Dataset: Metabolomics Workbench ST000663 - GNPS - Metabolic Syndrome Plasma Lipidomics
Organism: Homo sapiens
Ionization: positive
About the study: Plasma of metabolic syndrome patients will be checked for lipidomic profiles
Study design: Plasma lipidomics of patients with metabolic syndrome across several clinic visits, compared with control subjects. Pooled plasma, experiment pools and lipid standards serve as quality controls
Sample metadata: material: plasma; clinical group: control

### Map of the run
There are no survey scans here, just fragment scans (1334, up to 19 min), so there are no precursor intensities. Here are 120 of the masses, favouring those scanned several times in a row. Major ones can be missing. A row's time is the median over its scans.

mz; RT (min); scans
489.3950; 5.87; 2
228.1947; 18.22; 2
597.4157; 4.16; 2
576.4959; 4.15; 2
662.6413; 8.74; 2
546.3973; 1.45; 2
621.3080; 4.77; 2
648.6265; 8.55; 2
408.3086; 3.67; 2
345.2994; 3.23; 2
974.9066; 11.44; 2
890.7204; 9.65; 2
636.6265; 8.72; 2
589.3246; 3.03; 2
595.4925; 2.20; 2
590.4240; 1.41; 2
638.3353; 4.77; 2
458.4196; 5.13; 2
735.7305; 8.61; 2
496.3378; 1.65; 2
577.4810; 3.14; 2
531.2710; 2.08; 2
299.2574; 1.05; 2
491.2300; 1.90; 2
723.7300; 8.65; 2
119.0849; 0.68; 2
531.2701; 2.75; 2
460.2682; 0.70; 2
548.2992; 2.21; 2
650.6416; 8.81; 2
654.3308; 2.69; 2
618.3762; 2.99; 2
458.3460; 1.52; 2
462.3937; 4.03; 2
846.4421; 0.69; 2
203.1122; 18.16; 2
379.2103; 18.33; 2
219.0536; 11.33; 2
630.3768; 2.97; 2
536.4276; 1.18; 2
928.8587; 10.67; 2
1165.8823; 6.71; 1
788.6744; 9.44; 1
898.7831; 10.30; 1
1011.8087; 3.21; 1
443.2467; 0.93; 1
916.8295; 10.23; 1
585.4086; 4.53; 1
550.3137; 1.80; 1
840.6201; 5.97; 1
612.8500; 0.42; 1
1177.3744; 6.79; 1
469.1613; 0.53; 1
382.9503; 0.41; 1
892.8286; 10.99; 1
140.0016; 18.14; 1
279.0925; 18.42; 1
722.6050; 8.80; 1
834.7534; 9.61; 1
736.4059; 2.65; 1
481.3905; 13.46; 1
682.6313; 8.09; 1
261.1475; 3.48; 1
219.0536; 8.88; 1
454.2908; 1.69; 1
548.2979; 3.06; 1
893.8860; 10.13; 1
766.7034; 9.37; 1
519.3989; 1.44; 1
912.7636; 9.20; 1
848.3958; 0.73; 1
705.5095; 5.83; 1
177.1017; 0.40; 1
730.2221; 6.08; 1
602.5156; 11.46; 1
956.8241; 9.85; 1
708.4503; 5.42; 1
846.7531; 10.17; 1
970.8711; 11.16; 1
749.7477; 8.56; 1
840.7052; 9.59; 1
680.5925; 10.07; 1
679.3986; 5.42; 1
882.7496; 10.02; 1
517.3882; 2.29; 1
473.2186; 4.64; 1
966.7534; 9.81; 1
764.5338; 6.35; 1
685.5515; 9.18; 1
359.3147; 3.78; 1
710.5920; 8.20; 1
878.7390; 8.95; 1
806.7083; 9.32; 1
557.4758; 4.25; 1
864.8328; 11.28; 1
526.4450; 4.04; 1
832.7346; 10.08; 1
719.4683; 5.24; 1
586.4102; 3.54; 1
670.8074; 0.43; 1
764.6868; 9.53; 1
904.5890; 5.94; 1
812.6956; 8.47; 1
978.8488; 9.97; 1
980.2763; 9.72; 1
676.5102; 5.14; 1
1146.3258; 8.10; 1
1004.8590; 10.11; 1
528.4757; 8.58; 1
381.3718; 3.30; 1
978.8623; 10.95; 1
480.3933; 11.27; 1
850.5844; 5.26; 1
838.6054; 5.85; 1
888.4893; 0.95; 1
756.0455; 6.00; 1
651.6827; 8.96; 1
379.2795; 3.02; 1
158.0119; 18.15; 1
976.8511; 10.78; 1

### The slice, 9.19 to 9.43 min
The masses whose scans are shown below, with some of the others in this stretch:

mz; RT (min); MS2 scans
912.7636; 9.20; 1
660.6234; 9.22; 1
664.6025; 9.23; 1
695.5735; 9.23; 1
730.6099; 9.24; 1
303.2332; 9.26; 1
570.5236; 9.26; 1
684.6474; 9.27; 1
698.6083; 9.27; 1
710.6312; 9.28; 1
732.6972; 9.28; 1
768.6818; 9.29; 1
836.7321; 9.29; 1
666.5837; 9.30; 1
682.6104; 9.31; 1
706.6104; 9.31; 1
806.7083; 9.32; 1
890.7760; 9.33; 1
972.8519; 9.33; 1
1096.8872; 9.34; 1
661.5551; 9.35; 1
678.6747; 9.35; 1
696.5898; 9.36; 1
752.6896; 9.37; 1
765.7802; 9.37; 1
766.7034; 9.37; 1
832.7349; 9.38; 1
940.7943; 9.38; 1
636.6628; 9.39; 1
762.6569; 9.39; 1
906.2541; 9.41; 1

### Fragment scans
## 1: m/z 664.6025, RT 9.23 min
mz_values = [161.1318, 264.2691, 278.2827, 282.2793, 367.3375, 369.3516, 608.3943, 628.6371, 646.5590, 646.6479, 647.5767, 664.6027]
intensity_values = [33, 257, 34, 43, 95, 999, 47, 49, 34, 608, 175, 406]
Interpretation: Ion formula C45H78NO2+; adduct and structure open. Confidence 0.99. Class: Steroids and steroid derivatives.
Peak formulas, by exact mass: 664.6027 C45H78NO2+ (precursor); 647.5767 C45H75O2+; 369.3516 C27H45+; 367.3375 C27H43+; 282.2793 C18H36NO+; 264.2691 C18H34N+

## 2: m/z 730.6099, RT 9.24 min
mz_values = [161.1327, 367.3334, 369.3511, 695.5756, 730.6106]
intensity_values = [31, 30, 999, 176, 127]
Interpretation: Likely the lipid CE 22:6;O (C49H76O3, [M+NH4]+). Confidence 0.85.
Peak formulas, by exact mass: 730.6106 C49H80NO3+ (precursor); 695.5756 C49H75O2+; 369.3511 C27H45+

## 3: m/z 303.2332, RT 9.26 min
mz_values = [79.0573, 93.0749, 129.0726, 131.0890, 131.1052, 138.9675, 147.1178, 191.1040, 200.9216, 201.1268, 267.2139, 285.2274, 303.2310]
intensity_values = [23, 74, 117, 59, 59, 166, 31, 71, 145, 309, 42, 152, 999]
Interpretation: Losses from the precursor: 2 H2O to 267.2139. Small ions: 147.1178 C11H15+. No confident formula. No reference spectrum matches.

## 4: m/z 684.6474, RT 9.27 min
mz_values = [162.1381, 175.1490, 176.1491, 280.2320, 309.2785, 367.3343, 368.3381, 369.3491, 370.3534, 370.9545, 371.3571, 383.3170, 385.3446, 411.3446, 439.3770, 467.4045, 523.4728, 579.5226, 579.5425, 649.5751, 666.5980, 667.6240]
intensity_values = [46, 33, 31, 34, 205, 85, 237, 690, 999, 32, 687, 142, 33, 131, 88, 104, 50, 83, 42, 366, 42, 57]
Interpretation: Ion formula probably C42H86NO5+.

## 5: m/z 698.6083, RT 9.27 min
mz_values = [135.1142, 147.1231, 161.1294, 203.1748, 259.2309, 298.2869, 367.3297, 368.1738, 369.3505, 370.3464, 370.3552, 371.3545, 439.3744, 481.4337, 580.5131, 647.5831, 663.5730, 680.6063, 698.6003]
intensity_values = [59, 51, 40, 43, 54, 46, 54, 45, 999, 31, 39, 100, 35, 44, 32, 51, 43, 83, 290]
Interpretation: Ion formula probably C45H80NO4+. Confidence 0.55.
Peak formulas, by exact mass: 698.6003 C45H80NO4+ (precursor); 663.5730 C45H75O3+; 369.3505 C27H45+

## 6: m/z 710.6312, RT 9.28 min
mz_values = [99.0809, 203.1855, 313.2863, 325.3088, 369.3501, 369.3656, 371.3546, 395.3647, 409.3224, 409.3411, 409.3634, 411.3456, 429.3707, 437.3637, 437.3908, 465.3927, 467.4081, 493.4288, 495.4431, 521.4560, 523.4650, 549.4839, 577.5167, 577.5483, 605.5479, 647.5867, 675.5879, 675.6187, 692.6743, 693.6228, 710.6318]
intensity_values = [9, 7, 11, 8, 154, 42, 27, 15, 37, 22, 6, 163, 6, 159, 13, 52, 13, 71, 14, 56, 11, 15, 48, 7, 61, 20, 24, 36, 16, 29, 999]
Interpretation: Ion formula C43H84NO6+; adduct and structure open. Confidence 0.99.
Peak formulas, by exact mass: 710.6318 C43H84NO6+ (precursor); 675.6187 C43H81NO4+•; 647.5867 C41H77NO4+•; 605.5479 C39H73O4+; 577.5167 C37H69O4+; 521.4560 C33H61O4+; 495.4431 C31H59O4+; 467.4081 C29H55O4+; 465.3927 C29H53O4+; 437.3637 C27H49O4+; 411.3456 C25H47O4+; 369.3501 C27H45+; 325.3088 C21H41O2+; 99.0809 C6H11O+

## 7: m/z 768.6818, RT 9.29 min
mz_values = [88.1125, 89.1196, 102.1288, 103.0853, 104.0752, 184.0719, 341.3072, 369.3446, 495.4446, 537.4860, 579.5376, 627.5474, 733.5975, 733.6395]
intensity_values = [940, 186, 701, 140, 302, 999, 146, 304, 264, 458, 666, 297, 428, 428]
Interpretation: Small ions: 102.1288 C6H16N+, 88.1125 C5H14N+. No confident formula. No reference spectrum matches.

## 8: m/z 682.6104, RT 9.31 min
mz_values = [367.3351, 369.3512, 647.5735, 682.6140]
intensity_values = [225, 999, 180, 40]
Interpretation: Lipid CE 18:2;O (C45H76O3, [M+NH4]+); chains and positions are not fixed. Confidence 0.96.
Peak formulas, by exact mass: 682.6140 C45H80NO3+ (precursor); 647.5735 C45H75O2+; 369.3512 C27H45+; 367.3351 C27H43+

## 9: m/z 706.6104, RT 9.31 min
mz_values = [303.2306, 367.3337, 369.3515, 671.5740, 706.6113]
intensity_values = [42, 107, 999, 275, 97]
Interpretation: Lipid CE 20:4;O (C47H76O3, [M+NH4]+); chains and positions are not fixed. Confidence 0.99.
Peak formulas, by exact mass: 706.6113 C47H80NO3+ (precursor); 671.5740 C47H75O2+; 369.3515 C27H45+; 303.2306 C20H31O2+

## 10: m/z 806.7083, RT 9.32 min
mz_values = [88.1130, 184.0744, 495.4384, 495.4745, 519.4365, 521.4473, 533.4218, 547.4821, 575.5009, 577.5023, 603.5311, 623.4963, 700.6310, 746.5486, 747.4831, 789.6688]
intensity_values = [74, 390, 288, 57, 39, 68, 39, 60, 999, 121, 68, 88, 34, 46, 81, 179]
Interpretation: Ion formula probably C45H97N3O6P+.

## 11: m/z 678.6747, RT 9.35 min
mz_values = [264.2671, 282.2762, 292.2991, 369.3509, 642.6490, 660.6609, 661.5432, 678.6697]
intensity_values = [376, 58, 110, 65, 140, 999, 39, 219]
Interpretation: Ion formula probably C44H88NO3+. Another ion of the same compound would help confirm this.

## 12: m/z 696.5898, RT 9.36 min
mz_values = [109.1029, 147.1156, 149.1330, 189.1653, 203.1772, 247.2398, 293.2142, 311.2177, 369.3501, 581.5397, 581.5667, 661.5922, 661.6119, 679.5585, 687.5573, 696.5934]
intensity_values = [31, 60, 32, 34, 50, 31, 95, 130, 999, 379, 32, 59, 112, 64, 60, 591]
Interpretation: Ion formula C45H78NO4+; adduct and structure open. This scan alone may not settle the call. Confidence 0.90.
Peak formulas, by exact mass: 696.5934 C45H78NO4+ (precursor); 369.3501 C27H45+

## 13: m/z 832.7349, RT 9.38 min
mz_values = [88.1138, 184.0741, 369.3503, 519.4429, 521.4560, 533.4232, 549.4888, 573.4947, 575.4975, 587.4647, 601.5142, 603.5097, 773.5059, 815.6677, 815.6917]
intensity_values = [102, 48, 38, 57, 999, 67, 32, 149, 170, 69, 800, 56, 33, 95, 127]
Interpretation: Ion formula probably C52H98NO6+. The call may need more than this one scan.

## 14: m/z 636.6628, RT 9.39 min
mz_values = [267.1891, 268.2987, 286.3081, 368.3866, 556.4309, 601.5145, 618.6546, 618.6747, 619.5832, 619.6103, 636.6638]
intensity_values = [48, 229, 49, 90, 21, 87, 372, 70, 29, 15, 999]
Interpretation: Likely formula C42H85NO2 ([M+H]+, ion C42H86NO2+). This scan alone may not settle the call. Confidence 0.83.
Possible structures for C42H85NO2 [M+H]+ (probability): N-[(2S,3R)-3-hydroxyoctadecan-2-yl]tetracosanamide, CCCCCCCCCCCCCCCCCCCCCCCC(=O)NC(C)C(O)CCCCCCCCCCCCCCC 0.17; N-(1-hydroxyoctadecan-2-yl)tetracosanamide, CCCCCCCCCCCCCCCCCCCCCCCC(=O)NC(CO)CCCCCCCCCCCCCCCC 0.06; not listed 0.77
Peak formulas, by exact mass: 636.6638 C42H86NO2+ (precursor); 618.6546 C42H84NO+; 368.3866 C24H50NO+; 268.2987 C18H38N+

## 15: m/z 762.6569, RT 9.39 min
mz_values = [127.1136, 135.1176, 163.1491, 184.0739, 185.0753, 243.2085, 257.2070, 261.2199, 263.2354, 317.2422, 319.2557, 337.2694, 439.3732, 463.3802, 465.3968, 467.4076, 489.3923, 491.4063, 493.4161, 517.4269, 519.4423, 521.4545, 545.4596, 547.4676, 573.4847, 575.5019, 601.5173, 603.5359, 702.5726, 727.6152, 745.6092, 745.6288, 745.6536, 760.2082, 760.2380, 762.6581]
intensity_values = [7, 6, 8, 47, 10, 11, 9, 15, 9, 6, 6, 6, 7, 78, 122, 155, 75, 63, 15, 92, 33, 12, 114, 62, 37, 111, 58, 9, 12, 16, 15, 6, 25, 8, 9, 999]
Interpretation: triacylglycerol; TG 44:3; C47H84O6; [M+NH4]+.
Peak formulas, by exact mass: 762.6581 C47H88NO6+ (precursor); 745.6536 C47H87NO5+•; 603.5359 C39H71O4+; 601.5173 C39H69O4+; 575.5019 C37H67O4+; 573.4847 C37H65O4+; 545.4596 C35H61O4+; 521.4545 C33H61O4+; 519.4423 C33H59O4+; 517.4269 C33H57O4+; 489.3923 C31H53O4+; 467.4076 C29H55O4+; 465.3968 C29H53O4+; 463.3802 C29H51O4+; 263.2354 C18H31O+; 261.2199 C18H29O+; 163.1491 C12H19+

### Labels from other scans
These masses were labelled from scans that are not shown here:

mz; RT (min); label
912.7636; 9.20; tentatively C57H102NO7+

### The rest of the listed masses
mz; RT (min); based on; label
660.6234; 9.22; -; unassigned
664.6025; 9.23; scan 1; C45H78NO2+
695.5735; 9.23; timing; probably [M+H-H2O]+ of the molecule that gives 730.6099 (likely CE 22:6;O)
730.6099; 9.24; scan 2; likely CE 22:6;O, C49H76O3 [M+NH4]+
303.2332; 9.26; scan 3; unassigned
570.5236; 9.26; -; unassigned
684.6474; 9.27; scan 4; tentatively C42H86NO5+
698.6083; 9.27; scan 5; tentatively C45H80NO4+
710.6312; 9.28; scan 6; C43H84NO6+
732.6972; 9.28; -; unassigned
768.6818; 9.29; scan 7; unassigned
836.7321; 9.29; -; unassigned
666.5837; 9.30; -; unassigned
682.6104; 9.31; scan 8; CE 18:2;O, C45H76O3 [M+NH4]+
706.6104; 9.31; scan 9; CE 20:4;O, C47H76O3 [M+NH4]+
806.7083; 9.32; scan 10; tentatively C45H97N3O6P+
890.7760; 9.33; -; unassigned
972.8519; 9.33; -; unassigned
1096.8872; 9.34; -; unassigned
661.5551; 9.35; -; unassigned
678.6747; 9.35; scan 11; tentatively C44H88NO3+
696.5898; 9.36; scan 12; probably C45H78NO4+
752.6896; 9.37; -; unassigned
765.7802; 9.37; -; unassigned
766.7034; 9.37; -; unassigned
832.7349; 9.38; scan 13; tentatively C52H98NO6+
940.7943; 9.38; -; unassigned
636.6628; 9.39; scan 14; probably C42H85NO2 [M+H]+
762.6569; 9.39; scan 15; TG 44:3, C47H84O6 [M+NH4]+
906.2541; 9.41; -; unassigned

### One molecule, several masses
- At 9.24 min, 2 masses probably come from one molecule, likely CE 22:6;O (C49H76O3): 730.6099 [M+NH4]+ and 695.5735 [M+H-H2O]+.